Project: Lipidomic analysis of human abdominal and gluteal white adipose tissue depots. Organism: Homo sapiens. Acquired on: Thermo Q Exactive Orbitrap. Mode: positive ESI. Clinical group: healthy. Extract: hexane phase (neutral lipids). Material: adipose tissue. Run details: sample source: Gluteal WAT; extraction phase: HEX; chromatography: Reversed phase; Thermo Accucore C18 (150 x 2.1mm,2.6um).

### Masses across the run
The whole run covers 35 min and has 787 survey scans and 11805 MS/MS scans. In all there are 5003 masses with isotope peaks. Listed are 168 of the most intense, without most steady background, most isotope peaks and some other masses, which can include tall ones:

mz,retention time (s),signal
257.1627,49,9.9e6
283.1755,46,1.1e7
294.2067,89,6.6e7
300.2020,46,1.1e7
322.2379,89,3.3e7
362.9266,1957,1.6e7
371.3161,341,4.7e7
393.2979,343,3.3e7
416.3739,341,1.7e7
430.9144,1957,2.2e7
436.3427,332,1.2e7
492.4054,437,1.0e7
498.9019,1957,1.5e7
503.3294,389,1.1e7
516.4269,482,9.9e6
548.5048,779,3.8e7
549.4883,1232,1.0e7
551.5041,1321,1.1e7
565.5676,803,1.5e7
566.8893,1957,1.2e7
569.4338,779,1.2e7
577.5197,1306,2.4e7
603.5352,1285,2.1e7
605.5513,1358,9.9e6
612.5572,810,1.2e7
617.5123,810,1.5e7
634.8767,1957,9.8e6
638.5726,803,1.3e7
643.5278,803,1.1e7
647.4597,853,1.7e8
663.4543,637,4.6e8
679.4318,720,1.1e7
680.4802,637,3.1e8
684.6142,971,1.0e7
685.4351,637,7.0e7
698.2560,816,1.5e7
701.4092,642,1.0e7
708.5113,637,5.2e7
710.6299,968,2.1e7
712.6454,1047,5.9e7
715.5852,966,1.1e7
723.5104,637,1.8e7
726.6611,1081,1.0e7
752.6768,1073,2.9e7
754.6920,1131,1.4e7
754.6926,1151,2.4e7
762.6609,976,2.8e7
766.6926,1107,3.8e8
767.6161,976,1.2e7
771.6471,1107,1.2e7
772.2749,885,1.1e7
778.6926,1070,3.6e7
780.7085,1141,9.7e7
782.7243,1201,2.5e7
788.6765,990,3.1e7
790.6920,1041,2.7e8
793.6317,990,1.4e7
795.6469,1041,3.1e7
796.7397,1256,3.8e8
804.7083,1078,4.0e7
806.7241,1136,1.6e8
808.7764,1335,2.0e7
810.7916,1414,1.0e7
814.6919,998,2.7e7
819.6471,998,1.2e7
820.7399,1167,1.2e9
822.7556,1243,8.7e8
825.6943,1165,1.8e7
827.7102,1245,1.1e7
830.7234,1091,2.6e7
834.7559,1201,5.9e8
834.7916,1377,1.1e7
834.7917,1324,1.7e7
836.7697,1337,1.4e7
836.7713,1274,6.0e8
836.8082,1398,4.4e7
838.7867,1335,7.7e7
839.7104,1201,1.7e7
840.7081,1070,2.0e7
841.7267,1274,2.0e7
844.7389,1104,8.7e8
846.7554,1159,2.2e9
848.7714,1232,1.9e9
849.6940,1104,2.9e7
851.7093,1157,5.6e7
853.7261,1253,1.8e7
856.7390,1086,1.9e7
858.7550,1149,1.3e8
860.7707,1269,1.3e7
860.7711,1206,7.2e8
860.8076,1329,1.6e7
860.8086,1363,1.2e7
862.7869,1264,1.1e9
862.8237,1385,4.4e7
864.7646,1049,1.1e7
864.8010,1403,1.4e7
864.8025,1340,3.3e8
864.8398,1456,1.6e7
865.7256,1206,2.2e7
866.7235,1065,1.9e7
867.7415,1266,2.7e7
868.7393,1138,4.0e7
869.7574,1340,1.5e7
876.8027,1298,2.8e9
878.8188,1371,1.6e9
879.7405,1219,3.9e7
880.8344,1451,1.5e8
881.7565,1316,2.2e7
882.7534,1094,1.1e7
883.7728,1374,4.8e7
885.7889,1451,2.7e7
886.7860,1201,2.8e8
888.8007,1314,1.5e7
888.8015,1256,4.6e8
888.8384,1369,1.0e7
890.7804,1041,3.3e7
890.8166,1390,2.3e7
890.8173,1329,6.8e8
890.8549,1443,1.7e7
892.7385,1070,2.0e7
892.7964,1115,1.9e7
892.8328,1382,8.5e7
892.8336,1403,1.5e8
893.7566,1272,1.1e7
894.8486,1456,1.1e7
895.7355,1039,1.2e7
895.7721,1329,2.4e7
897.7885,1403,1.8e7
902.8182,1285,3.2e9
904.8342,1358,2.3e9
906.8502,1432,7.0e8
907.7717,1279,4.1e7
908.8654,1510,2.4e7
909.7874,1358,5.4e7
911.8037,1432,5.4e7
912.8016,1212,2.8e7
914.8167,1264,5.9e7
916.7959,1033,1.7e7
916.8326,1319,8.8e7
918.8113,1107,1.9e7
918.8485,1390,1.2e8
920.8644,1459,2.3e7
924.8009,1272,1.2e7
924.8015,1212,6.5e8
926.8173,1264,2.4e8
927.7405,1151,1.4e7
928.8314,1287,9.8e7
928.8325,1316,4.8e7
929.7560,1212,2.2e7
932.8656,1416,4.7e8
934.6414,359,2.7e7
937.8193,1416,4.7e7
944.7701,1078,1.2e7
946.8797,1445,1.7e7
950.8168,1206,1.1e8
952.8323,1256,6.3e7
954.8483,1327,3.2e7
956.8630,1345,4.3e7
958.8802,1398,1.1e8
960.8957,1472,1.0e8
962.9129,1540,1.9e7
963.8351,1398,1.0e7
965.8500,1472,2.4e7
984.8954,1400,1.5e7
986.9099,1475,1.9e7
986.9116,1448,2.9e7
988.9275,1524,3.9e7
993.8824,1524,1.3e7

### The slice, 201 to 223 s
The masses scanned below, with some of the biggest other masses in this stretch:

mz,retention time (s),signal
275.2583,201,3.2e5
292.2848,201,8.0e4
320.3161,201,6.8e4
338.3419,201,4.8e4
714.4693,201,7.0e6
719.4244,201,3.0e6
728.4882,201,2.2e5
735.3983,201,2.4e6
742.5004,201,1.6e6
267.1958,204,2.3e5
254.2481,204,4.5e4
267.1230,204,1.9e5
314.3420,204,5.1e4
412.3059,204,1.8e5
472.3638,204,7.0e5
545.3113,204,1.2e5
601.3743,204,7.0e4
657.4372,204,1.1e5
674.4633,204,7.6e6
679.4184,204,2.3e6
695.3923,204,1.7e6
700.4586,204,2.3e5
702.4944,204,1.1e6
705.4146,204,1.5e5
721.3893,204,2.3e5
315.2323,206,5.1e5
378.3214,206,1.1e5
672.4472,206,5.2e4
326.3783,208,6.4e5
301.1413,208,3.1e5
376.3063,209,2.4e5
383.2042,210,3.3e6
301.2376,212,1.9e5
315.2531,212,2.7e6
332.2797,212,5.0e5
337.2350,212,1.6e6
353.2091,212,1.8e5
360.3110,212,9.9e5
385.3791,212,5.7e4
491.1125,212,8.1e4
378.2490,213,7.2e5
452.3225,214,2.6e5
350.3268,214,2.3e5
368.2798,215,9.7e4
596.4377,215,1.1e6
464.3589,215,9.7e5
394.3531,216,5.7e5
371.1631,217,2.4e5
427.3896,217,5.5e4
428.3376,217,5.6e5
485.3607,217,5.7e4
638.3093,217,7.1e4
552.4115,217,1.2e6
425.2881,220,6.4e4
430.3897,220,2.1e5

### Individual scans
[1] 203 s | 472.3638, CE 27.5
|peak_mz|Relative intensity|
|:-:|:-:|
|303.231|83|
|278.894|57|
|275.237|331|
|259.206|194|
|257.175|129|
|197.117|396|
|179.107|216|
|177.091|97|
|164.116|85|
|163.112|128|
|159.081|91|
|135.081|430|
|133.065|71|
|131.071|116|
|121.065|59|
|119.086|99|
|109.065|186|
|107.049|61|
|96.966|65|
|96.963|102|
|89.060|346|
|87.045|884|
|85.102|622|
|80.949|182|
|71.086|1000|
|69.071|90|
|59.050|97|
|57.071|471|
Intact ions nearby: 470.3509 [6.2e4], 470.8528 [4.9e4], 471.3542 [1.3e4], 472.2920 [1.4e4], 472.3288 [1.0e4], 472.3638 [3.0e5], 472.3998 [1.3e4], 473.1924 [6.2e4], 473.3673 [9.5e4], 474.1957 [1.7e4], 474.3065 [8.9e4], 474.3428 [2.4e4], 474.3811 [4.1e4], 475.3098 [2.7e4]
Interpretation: Ion formula probably C26H50NO6+. The call may need more than this one scan.
Fragment ions: 57.071 = C4H9+; 59.050 = C3H7O+; 69.071 = C5H9+; 71.086 = C5H11+; 85.102 = C6H13+; 87.045 = C4H7O2+; 107.049 = C7H7O+; 109.065 = C7H9O+; 119.086 = C9H11+; 121.065 = C8H9O+; 131.071 = C6H11O3+; 133.065 = C9H9O+; 135.081 = C9H11O+; 159.081 = C11H11O+; 163.112 = C11H15O+; 177.091 = C11H13O2+; 179.107 = C11H15O2+; 197.117 = C11H17O3+; 257.175 = C14H25O4+; 259.206 = C18H27O+

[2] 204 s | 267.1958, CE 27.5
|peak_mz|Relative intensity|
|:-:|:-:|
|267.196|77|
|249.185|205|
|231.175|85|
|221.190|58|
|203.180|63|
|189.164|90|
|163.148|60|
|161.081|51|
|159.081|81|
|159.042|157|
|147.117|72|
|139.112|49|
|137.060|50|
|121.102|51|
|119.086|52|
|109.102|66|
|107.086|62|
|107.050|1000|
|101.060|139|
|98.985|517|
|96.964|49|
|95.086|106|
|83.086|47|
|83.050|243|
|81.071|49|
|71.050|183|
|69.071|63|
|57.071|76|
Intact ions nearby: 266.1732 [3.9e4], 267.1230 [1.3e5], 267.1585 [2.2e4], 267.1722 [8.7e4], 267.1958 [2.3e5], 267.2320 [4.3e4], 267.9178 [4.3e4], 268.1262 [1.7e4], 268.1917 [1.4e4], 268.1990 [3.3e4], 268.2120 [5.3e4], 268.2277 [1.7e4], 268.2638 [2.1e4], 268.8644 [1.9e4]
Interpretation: Likely formula C16H26O3 ([M+H]+, ion C16H27O3+). The spectrum may be mixed.
Fragment ions: 57.071 = C4H9+; 69.071 = C5H9+; 71.050 = C4H7O+; 81.071 = C6H9+; 83.050 = C5H7O+; 83.086 = C6H11+; 95.086 = C7H11+; 101.060 = C5H9O2+; 107.050 = C7H7O+; 107.086 = C8H11+; 109.102 = C8H13+; 119.086 = C9H11+; 137.060 = C8H9O2+; 139.112 = C9H15O+; 147.117 = C11H15+; 163.148 = C12H19+; 189.164 = C14H21+; 203.180 = C15H23+; 221.190 = C15H25O+; 231.175 = C16H23O+; 249.185 = C16H25O2+; 267.196 = C16H27O3+ precursor

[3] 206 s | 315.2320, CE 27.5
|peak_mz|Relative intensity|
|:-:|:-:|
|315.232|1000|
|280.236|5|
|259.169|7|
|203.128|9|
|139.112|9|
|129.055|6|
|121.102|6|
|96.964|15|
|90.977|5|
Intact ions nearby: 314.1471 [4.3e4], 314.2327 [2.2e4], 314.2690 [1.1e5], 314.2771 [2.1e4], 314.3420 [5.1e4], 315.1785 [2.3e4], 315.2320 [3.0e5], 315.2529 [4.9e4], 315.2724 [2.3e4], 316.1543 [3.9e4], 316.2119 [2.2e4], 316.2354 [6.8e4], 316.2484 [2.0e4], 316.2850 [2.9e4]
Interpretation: Composition C21H31O2+; not identified further. A better scan would help confirm this.

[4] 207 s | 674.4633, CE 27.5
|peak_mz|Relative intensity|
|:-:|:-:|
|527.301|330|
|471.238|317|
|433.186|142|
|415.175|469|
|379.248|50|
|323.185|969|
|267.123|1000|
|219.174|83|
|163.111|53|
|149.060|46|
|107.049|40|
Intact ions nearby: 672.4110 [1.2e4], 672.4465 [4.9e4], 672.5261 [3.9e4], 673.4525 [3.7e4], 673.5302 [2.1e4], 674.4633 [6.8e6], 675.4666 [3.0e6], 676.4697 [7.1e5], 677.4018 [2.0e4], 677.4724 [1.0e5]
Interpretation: [M+NH4]+ of C39H60O8, probably CC(C)(C)c1cc(CCC(=O)OCC(CO)(CO)COC(=O)CCc2cc(C(C)(C)C)c(O)c(C(C)(C)C)c2)cc(C(C)(C)C)c1O.
Candidates for C39H60O8 [M+NH4]+, with the chance of each: CC(C)(C)c1cc(CCC(=O)OCC(CO)(CO)COC(=O)CCc2cc(C(C)(C)C)c(O)c(C(C)(C)C)c2)cc(C(C)(C)C)c1O: 77%; something else: 23%
Fragment ions: 107.049 = C7H7O+ hydroxybenzyl; 149.060 = C9H9O2+; 163.111 = C11H15O+; 219.174 = C15H23O+ (*Cc1cc(C(C)(C)C)c(O)c(C(C)(C)C)c1); 267.123 = C14H19O5+; 323.185 = C18H27O5+; 433.186 = C23H29O8+

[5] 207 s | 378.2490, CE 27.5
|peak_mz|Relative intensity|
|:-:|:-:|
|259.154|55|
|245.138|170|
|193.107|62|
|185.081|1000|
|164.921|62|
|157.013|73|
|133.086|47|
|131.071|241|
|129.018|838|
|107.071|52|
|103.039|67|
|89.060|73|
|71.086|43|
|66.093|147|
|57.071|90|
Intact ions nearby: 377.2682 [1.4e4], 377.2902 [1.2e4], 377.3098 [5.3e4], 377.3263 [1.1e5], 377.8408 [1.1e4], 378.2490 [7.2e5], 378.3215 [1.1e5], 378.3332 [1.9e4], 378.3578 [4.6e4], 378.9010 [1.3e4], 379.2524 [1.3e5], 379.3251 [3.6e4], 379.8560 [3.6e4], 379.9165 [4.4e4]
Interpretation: [M+NH4]+ of C18H32O7, probably Tributyl citrate, CCCCOC(=O)CC(O)(CC(=O)OCCCC)C(=O)OCCCC.
Candidates for C18H32O7 [M+NH4]+, with the chance of each: Tributyl citrate, CCCCOC(=O)CC(O)(CC(=O)OCCCC)C(=O)OCCCC: 70%; tris(2-methylpropyl) 2-hydroxypropane-1,2,3-tricarboxylate, CC(C)COC(=O)CC(O)(CC(=O)OCC(C)C)C(=O)OCC(C)C: 5%; dibutyl 2-(1-butylperoxyethenyl)-2-hydroxybutanedioate, C=C(OOCCCC)C(O)(CC(=O)OCCCC)C(=O)OCCCC: 3%; something else: 22%
Fragment ions: 57.071 = C4H9+ (*CCCC); 71.086 = C5H11+; 89.060 = C4H9O2+; 103.039 = C4H7O3+; 107.071 = C4H11O3+; 129.018 = C5H5O4+; 131.071 = C6H11O3+; 133.086 = C6H13O3+; 157.013 = C6H5O5+; 185.081 = C9H13O4+; 193.107 = C8H17O5+; 245.138 = C12H21O5+ (*C(O)(CC(=O)OCCCC)C(=O)OCCCC); 259.154 = C13H23O5+

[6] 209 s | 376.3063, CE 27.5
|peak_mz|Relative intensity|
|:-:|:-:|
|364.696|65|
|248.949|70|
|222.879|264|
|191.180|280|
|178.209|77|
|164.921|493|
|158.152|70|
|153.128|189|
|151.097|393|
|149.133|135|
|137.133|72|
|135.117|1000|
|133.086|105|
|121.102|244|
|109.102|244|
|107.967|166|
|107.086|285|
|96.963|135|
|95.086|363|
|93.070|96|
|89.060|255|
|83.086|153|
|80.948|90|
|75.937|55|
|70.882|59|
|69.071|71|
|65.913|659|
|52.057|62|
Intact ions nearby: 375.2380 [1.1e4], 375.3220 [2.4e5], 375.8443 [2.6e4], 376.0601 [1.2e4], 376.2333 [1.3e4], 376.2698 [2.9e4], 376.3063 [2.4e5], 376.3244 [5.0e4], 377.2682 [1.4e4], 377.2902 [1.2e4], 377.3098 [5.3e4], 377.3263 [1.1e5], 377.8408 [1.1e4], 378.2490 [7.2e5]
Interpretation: Ion formula probably C20H42NO5+.
Fragment ions: 69.071 = C5H9+; 83.086 = C6H11+; 93.070 = C7H9+; 95.086 = C7H11+; 107.086 = C8H11+; 109.102 = C8H13+; 137.133 = C10H17+; 151.097 = C6H15O4+; 153.128 = C10H17O+; 191.180 = C14H23+

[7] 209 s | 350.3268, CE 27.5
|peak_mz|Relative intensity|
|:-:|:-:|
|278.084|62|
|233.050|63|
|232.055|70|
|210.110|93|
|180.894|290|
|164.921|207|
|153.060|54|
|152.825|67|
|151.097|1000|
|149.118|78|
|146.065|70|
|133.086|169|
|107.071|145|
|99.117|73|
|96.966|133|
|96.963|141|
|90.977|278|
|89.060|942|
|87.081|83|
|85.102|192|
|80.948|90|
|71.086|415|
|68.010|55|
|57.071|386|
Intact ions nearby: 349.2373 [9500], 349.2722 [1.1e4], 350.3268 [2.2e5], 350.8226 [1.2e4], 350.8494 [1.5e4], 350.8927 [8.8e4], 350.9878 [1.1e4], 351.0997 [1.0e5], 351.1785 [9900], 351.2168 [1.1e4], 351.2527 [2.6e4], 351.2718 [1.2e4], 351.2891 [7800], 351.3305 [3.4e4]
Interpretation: Likely formula C19H40O4 ([M+NH4]+, ion C19H44NO4+).
Candidates for C19H40O4 [M+NH4]+, with the chance of each: 2-[2-(2-tridecoxyethoxy)ethoxy]ethanol, CCCCCCCCCCCCCOCCOCCOCCO: 49%; 2-[2-(2-tridecan-2-yloxyethoxy)ethoxy]ethanol, CCCCCCCCCCCC(C)OCCOCCOCCO: 5%; something else: 46%
Fragment ions: 57.071 = C4H9+; 71.086 = C5H11+; 85.102 = C6H13+; 87.081 = C5H11O+; 99.117 = C7H15+; 107.071 = C4H11O3+; 151.097 = C6H15O4+

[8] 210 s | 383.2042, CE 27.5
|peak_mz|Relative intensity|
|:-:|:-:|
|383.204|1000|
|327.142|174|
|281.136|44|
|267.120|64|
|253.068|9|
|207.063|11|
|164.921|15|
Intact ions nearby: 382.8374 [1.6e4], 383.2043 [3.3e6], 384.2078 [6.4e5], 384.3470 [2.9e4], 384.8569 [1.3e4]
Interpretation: [M+Na]+ of C18H32O7, probably Tributyl citrate, CCCCOC(=O)CC(O)(CC(=O)OCCCC)C(=O)OCCCC.
Candidates for C18H32O7 [M+Na]+, with the chance of each: Tributyl citrate, CCCCOC(=O)CC(O)(CC(=O)OCCCC)C(=O)OCCCC: 88%; tris(2-methylpropyl) 2-hydroxypropane-1,2,3-tricarboxylate, CC(C)COC(=O)CC(O)(CC(=O)OCC(C)C)C(=O)OCC(C)C: 6%; something else: 6%
Fragment ions: 207.063 = C9H12NaO4+; 267.120 = C12H20NaO5+; 281.136 = C13H22NaO5+; 327.142 = C14H24NaO7+; 383.204 = C18H32NaO7+ precursor

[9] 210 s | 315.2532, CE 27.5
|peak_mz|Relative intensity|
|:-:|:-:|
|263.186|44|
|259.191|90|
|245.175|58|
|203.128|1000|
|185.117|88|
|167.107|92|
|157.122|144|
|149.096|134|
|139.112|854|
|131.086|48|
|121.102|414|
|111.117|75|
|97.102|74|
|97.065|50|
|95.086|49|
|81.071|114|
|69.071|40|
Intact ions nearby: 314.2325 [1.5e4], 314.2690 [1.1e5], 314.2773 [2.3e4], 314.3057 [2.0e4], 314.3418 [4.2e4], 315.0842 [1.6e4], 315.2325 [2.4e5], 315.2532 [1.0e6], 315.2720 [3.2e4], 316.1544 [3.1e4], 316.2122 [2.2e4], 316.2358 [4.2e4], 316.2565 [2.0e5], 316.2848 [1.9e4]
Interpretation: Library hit: Dibutyl sebacate; C18H34O4; [M+H]+; CCCCOC(=O)CCCCCCCCC(=O)OCCCC.
Fragment ions: 69.071 = C5H9+; 81.071 = C6H9+; 95.086 = C7H11+; 97.065 = C6H9O+; 97.102 = C7H13+; 111.117 = C8H15+; 131.086 = C10H11+; 139.112 = C9H15O+; 149.096 = C10H13O+; 157.122 = C9H17O2+ (*CCCCC(=O)OCCCC); 167.107 = C10H15O2+; 185.117 = C10H17O3+; 203.128 = C10H19O4+; 259.191 = C14H27O4+ (*OC(=O)CCCCCCCCC(=O)OCCCC)

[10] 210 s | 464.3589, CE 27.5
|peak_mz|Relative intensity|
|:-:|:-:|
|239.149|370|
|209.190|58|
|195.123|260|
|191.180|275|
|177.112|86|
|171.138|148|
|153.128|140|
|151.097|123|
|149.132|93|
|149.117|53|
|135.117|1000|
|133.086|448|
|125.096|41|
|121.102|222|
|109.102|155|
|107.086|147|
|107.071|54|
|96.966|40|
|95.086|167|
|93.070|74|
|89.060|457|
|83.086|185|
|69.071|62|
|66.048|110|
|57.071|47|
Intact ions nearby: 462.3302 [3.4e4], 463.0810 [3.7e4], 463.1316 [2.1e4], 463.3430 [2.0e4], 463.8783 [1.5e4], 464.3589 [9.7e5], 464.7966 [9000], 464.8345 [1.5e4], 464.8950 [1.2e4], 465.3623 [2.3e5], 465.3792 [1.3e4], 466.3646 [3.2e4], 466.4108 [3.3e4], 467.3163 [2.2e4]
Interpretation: Ion formula probably C24H50NO7+. The call may need more than this one scan.
Candidates for C24H46O7 [M+NH4]+, with the chance of each: Tetraethylene glycol di(2-ethylhexanoate), CCCCC(CC)C(=O)OCCOCCOCCOCCOC(=O)C(CC)CCCC: 48%; 2-[2-[2-(2-octanoyloxyethoxy)ethoxy]ethoxy]ethyl octanoate, CCCCCCCC(=O)OCCOCCOCCOCCOC(=O)CCCCCCC: 3%; something else: 49%
Fragment ions: 57.071 = C4H9+; 69.071 = C5H9+; 83.086 = C6H11+; 93.070 = C7H9+; 95.086 = C7H11+; 107.071 = C4H11O3+; 107.086 = C8H11+; 109.102 = C8H13+; 125.096 = C8H13O+; 151.097 = C6H15O4+; 153.128 = C10H17O+; 171.138 = C10H19O2+; 191.180 = C14H23+; 195.123 = C8H19O5+; 209.190 = C14H25O+; 239.149 = C10H23O6+

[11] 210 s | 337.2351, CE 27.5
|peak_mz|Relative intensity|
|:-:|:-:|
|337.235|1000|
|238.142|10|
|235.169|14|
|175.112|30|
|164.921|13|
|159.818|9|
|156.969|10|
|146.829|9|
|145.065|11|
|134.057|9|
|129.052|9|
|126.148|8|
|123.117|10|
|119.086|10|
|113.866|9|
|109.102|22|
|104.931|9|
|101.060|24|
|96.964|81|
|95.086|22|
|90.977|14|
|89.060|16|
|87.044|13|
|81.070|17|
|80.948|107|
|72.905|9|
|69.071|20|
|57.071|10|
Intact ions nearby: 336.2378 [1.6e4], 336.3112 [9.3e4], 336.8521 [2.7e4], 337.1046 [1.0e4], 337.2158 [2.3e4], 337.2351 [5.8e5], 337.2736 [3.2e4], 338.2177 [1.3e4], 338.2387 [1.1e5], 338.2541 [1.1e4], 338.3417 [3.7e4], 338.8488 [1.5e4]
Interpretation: Elutes with scan 9, and together they fit one molecule, C18H34O4, as [M+H]+ there and [M+Na]+ here. That would make the ion C18H34NaO4+.

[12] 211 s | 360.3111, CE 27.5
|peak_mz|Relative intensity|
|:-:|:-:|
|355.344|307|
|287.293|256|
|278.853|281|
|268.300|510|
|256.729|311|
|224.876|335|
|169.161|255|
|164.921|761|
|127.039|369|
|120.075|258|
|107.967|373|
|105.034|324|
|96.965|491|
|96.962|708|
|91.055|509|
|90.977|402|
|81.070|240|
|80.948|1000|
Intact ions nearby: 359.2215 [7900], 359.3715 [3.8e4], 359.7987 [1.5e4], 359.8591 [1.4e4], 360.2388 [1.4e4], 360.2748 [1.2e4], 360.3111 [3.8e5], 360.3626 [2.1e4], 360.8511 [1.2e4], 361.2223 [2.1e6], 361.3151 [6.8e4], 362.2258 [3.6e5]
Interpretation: Ion formula probably C20H42NO4+. This ion alone may not settle the call.

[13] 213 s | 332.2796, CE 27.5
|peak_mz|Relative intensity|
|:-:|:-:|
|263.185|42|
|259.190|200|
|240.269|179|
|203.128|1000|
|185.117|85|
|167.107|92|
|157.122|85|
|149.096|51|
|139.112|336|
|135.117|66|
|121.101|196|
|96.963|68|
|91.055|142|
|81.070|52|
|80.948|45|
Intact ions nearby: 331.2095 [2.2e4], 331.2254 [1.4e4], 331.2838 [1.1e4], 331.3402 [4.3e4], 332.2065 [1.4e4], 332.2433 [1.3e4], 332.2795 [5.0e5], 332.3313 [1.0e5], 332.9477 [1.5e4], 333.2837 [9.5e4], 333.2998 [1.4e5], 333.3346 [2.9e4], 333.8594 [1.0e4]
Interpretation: Appears at about the same time as scan 9, and together they fit one molecule, C18H34O4, as [M+H]+ there and [M+NH4]+ here. [M+NH4]+ of C18H34O4, probably Dibutyl sebacate, CCCCOC(=O)CCCCCCCCC(=O)OCCCC.
Candidates for C18H34O4 [M+NH4]+, with the chance of each: Dibutyl sebacate, CCCCOC(=O)CCCCCCCCC(=O)OCCCC: 74%; 1-O-butyl 10-O-(2-methylpropyl) decanedioate, CCCCOC(=O)CCCCCCCCC(=O)OCC(C)C: 3%; something else: 23%
Fragment ions: 81.070 = C6H9+; 91.055 = C7H7+; 139.112 = C9H15O+; 149.096 = C10H13O+; 157.122 = C9H17O2+ (*CCCCC(=O)OCCCC); 167.107 = C10H15O2+; 203.128 = C10H19O4+; 240.269 = C16H34N+; 259.190 = C14H27O4+ (*OC(=O)CCCCCCCCC(=O)OCCCC)

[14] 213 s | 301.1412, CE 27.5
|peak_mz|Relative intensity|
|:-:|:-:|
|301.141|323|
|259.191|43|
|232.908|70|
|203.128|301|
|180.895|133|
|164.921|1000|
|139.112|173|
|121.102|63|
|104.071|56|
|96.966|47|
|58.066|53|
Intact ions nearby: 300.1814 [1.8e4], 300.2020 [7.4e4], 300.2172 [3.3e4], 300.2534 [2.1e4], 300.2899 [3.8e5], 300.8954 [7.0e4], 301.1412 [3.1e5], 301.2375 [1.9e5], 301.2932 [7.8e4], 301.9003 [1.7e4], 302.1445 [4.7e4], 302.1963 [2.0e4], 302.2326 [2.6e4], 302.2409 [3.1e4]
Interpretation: Composition C16H22NaO4+; not identified further. This ion alone may not settle the call. The spectrum may be mixed.

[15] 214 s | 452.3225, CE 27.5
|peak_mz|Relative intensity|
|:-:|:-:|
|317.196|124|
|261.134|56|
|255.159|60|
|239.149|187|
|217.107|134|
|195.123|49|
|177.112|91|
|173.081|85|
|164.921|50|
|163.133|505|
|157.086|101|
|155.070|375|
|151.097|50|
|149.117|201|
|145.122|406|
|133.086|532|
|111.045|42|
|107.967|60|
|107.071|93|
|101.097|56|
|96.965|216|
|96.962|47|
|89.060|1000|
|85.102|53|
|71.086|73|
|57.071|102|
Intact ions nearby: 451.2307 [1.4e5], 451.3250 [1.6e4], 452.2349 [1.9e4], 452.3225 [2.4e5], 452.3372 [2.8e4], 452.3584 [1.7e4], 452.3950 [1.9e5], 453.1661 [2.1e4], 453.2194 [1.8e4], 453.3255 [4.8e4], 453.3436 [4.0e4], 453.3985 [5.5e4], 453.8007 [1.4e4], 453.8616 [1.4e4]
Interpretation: [M+NH4]+ of C22H42O8, probably Bis[2-(2-butoxyethoxy)ethyl] hexandioate, CCCCOCCOCCOC(=O)CCCCC(=O)OCCOCCOCCCC. The spectrum may be mixed.
Candidates for C22H42O8 [M+NH4]+, with the chance of each: Bis[2-(2-butoxyethoxy)ethyl] hexandioate, CCCCOCCOCCOC(=O)CCCCC(=O)OCCOCCOCCCC: 71%; something else: 29%
Fragment ions: 57.071 = C4H9+ (*CCCC); 71.086 = C5H11+; 85.102 = C6H13+; 89.060 = C4H9O2+; 101.097 = C6H13O+ (*CCOCCCC); 107.071 = C4H11O3+; 111.045 = C6H7O2+; 133.086 = C6H13O3+; 145.122 = C8H17O2+ (*CCOCCOCCCC); 151.097 = C6H15O4+; 155.070 = C8H11O3+; 157.086 = C8H13O3+; 163.133 = C8H19O3+ (*OCCOCCOCCCC); 173.081 = C8H13O4+; 177.112 = C8H17O4+; 195.123 = C8H19O5+; 217.107 = C10H17O5+; 239.149 = C10H23O6+

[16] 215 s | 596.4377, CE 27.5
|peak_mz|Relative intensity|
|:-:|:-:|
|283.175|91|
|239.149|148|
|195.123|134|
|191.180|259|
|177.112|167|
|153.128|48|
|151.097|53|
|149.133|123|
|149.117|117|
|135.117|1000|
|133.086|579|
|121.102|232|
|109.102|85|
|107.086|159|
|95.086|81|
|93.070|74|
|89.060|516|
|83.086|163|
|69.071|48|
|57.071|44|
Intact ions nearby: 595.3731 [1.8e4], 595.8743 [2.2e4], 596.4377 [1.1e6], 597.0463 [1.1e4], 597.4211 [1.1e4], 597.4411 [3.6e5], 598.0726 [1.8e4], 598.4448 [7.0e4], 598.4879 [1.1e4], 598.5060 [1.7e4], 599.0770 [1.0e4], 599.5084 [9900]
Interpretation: Ion formula probably C30H62NO10+.
Fragment ions: 57.071 = C4H9+; 69.071 = C5H9+; 83.086 = C6H11+; 89.060 = C4H9O2+; 93.070 = C7H9+; 95.086 = C7H11+; 107.086 = C8H11+; 109.102 = C8H13+; 133.086 = C6H13O3+; 151.097 = C6H15O4+; 153.128 = C10H17O+; 177.112 = C8H17O4+; 191.180 = C14H23+; 195.123 = C8H19O5+; 239.149 = C10H23O6+; 283.175 = C12H27O7+

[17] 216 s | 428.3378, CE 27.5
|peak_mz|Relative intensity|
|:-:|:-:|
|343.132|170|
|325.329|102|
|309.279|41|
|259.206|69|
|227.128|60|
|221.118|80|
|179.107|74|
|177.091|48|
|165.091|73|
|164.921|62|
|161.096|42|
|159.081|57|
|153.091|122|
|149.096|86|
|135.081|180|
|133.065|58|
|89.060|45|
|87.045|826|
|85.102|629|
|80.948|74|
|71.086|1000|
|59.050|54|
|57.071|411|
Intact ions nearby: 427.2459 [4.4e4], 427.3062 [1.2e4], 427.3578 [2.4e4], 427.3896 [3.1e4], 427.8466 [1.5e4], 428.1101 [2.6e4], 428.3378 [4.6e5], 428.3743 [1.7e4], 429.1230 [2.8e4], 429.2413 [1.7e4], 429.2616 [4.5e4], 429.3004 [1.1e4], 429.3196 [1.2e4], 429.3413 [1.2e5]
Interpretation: Likely formula C24H42O5 ([M+NH4]+, ion C24H46NO5+).
Fragment ions: 57.071 = C4H9+; 59.050 = C3H7O+; 71.086 = C5H11+; 85.102 = C6H13+; 87.045 = C4H7O2+; 133.065 = C9H9O+; 135.081 = C9H11O+; 149.096 = C10H13O+; 153.091 = C9H13O2+; 159.081 = C11H11O+; 161.096 = C11H13O+; 165.091 = C10H13O2+; 177.091 = C11H13O2+; 179.107 = C11H15O2+; 221.118 = C13H17O3+; 227.128 = C12H19O4+; 309.279 = C20H37O2+

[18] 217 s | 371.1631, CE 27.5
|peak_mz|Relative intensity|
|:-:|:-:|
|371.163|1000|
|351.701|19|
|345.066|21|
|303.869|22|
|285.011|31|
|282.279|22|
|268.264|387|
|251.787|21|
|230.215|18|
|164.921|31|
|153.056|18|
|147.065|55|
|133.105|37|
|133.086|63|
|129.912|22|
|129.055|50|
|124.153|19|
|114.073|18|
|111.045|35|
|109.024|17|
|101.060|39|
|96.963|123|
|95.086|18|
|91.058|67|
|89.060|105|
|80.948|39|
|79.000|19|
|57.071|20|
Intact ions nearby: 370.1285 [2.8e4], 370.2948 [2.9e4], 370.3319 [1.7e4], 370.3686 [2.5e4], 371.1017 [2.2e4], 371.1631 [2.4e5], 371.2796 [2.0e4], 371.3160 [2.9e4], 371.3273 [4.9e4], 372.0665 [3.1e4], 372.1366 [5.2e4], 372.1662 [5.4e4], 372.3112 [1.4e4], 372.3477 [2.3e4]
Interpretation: By mass alone: 133.086 C6H13O3+, 129.055 C6H9O3+, 111.045 C6H7O2+, 101.060 C5H9O2+, 89.060 C4H9O2+, 57.071 C4H9+. Formula: undetermined. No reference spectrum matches.

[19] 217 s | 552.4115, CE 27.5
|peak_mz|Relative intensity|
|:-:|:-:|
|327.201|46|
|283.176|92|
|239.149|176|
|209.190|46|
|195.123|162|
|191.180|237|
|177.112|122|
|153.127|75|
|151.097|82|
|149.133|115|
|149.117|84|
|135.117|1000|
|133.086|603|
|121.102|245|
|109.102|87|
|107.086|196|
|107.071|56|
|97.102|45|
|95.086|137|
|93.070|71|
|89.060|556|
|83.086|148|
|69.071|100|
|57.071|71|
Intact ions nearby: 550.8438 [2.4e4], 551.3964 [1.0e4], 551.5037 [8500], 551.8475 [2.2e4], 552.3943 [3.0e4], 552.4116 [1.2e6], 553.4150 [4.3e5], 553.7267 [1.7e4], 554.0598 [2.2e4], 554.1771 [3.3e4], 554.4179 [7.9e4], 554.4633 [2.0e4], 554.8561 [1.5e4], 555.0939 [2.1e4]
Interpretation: Ion formula probably C28H58NO9+.
Fragment ions: 57.071 = C4H9+; 69.071 = C5H9+; 83.086 = C6H11+; 89.060 = C4H9O2+; 93.070 = C7H9+; 95.086 = C7H11+; 97.102 = C7H13+; 107.071 = C4H11O3+; 107.086 = C8H11+; 109.102 = C8H13+; 133.086 = C6H13O3+; 151.097 = C6H15O4+; 153.127 = C10H17O+; 177.112 = C8H17O4+; 191.180 = C14H23+; 195.123 = C8H19O5+; 209.190 = C14H25O+; 239.149 = C10H23O6+; 283.176 = C12H27O7+

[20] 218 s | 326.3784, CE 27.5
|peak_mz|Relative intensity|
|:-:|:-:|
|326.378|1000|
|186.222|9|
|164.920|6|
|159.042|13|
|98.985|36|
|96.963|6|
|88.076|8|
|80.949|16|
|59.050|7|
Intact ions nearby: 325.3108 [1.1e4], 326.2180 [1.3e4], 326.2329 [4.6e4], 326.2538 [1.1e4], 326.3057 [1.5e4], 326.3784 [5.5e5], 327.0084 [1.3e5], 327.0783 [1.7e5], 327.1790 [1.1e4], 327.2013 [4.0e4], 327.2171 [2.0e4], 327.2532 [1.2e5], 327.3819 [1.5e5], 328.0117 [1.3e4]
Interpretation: Ion formula probably C22H48N+.

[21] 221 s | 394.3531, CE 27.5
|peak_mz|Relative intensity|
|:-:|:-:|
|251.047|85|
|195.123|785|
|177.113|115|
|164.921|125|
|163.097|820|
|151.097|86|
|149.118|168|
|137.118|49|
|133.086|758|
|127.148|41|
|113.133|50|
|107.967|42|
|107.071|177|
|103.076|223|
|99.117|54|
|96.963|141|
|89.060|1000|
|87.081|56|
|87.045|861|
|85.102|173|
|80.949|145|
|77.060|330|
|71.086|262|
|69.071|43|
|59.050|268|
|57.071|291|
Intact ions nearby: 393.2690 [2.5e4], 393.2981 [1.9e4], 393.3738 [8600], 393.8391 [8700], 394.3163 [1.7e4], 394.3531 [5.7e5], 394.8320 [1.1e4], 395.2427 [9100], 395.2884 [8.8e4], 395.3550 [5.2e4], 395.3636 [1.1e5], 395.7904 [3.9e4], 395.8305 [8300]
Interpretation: Ion formula probably C21H48NO5+.
Candidates for C21H44O5 [M+NH4]+, with the chance of each: 2-[2-[2-(2-tridecoxyethoxy)ethoxy]ethoxy]ethanol, CCCCCCCCCCCCCOCCOCCOCCOCCO: 26%; something else: 74%
Fragment ions: 57.071 = C4H9+; 59.050 = C3H7O+; 69.071 = C5H9+; 71.086 = C5H11+; 77.060 = C3H9O2+; 85.102 = C6H13+; 87.045 = C4H7O2+; 87.081 = C5H11O+; 99.117 = C7H15+; 103.076 = C5H11O2+; 107.071 = C4H11O3+; 113.133 = C8H17+; 127.148 = C9H19+; 151.097 = C6H15O4+; 163.097 = C7H15O4+; 195.123 = C8H19O5+

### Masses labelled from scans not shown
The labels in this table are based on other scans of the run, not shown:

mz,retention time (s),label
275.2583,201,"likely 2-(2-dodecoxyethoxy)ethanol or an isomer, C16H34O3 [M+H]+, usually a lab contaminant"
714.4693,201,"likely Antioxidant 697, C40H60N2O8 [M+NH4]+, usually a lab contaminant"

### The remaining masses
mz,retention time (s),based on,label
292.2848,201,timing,"probably [M+NH4]+ of the molecule that gives 275.2583 (likely 2-(2-dodecoxyethoxy)ethanol or an isomer), usually a lab contaminant"
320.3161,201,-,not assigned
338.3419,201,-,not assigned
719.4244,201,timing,"probably [M+Na]+ of the molecule that gives 714.4693 (likely Antioxidant 697), usually a lab contaminant"
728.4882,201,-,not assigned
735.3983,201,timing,"probably [M+K]+ of the molecule that gives 714.4693 (likely Antioxidant 697), usually a lab contaminant"
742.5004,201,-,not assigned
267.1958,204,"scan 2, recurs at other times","probably C16H26O3 [M+H]+ (the spectrum may be mixed) (perhaps background, or a peak's tail)"
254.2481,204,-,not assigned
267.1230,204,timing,"probably an in-source fragment of the molecule that gives 674.4633 (C39H60O8), usually a lab contaminant"
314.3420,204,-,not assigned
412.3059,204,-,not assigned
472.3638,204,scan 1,tentatively C26H50NO6+
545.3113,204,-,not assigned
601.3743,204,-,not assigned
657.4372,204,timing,"probably [M+H]+ of the molecule that gives 674.4633 (C39H60O8), usually a lab contaminant"
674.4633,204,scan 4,"likely CC(C)(C)c1cc(CCC(=O)OCC(CO)(CO)COC(=O)CCc2cc(C(C)(C)C)c(O)c(C(C)(C)C)c2)cc(C(C)(C)C)c1O, C39H60O8 [M+NH4]+, usually a lab contaminant"
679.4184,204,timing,"probably [M+Na]+ of the molecule that gives 674.4633 (C39H60O8), usually a lab contaminant"
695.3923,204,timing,"probably [M+K]+ of the molecule that gives 674.4633 (C39H60O8), usually a lab contaminant"
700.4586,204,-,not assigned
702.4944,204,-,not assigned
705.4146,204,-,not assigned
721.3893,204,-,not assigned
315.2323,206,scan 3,probably C21H31O2+
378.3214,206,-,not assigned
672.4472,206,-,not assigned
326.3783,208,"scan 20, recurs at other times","tentatively C22H48N+ (perhaps background, or a peak's tail)"
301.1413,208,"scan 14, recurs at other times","probably C16H22NaO4+ (the spectrum may be mixed) (perhaps background, or a peak's tail)"
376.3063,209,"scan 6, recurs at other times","tentatively C20H42NO5+ (perhaps background, or a peak's tail)"
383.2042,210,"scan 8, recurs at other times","likely Tributyl citrate, C18H32O7 [M+Na]+, usually a lab contaminant (perhaps background, or a peak's tail)"
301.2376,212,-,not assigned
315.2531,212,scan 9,"putatively Dibutyl sebacate, C18H34O4 [M+H]+, usually a lab contaminant"
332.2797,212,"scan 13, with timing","probably [M+NH4]+ of the molecule that gives 315.2531 (putatively Dibutyl sebacate), usually a lab contaminant"
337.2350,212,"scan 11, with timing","probably [M+Na]+ of the molecule that gives 315.2531 (putatively Dibutyl sebacate), usually a lab contaminant"
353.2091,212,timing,"probably [M+K]+ of the molecule that gives 315.2531 (putatively Dibutyl sebacate), usually a lab contaminant"
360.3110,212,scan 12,tentatively C20H42NO4+
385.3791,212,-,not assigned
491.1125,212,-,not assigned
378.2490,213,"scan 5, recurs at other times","likely Tributyl citrate, C18H32O7 [M+NH4]+, usually a lab contaminant (perhaps background, or a peak's tail)"
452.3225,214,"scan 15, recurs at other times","likely Bis[2-(2-butoxyethoxy)ethyl] hexandioate, C22H42O8 [M+NH4]+ (the spectrum may be mixed), usually a lab contaminant (perhaps background, or a peak's tail)"
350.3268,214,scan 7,probably C19H40O4 [M+NH4]+
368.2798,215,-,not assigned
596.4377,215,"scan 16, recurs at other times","tentatively C30H62NO10+ (perhaps background, or a peak's tail)"
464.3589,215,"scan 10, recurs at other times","tentatively C24H50NO7+ (perhaps background, or a peak's tail)"
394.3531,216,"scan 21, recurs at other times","tentatively C21H48NO5+ (perhaps background, or a peak's tail)"
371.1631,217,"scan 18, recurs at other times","not assigned (perhaps background, or a peak's tail)"
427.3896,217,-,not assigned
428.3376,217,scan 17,probably C24H42O5 [M+NH4]+
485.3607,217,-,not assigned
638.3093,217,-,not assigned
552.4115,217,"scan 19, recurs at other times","tentatively C28H58NO9+ (perhaps background, or a peak's tail)"
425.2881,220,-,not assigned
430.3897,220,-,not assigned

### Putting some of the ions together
- At 201 s, 3 masses probably come from one molecule, likely Antioxidant 697 (C40H60N2O8), usually a lab contaminant: 714.4693 [M+NH4]+, 719.4244 [M+Na]+ and 735.3983 [M+K]+.
- At 201 s, 2 masses probably come from one molecule, likely 2-(2-dodecoxyethoxy)ethanol or an isomer (C16H34O3), usually a lab contaminant: 275.2583 [M+H]+ and 292.2848 [M+NH4]+.
- At 204 s, 5 masses probably come from one molecule, likely CC(C)(C)c1cc(CCC(=O)OCC(CO)(CO)COC(=O)CCc2cc(C(C)(C)C)c(O)c(C(C)(C)C)c2)cc(C(C)(C)C)c1O (C39H60O8), usually a lab contaminant: 674.4633 [M+NH4]+, 657.4372 [M+H]+, 679.4184 [M+Na]+, 695.3923 [M+K]+ and 267.1230 fragment.
- At 212 s, 4 masses probably come from one molecule, putatively Dibutyl sebacate (C18H34O4), usually a lab contaminant: 315.2531 [M+H]+, 337.2350 [M+Na]+, 332.2797 [M+NH4]+ and 353.2091 [M+K]+.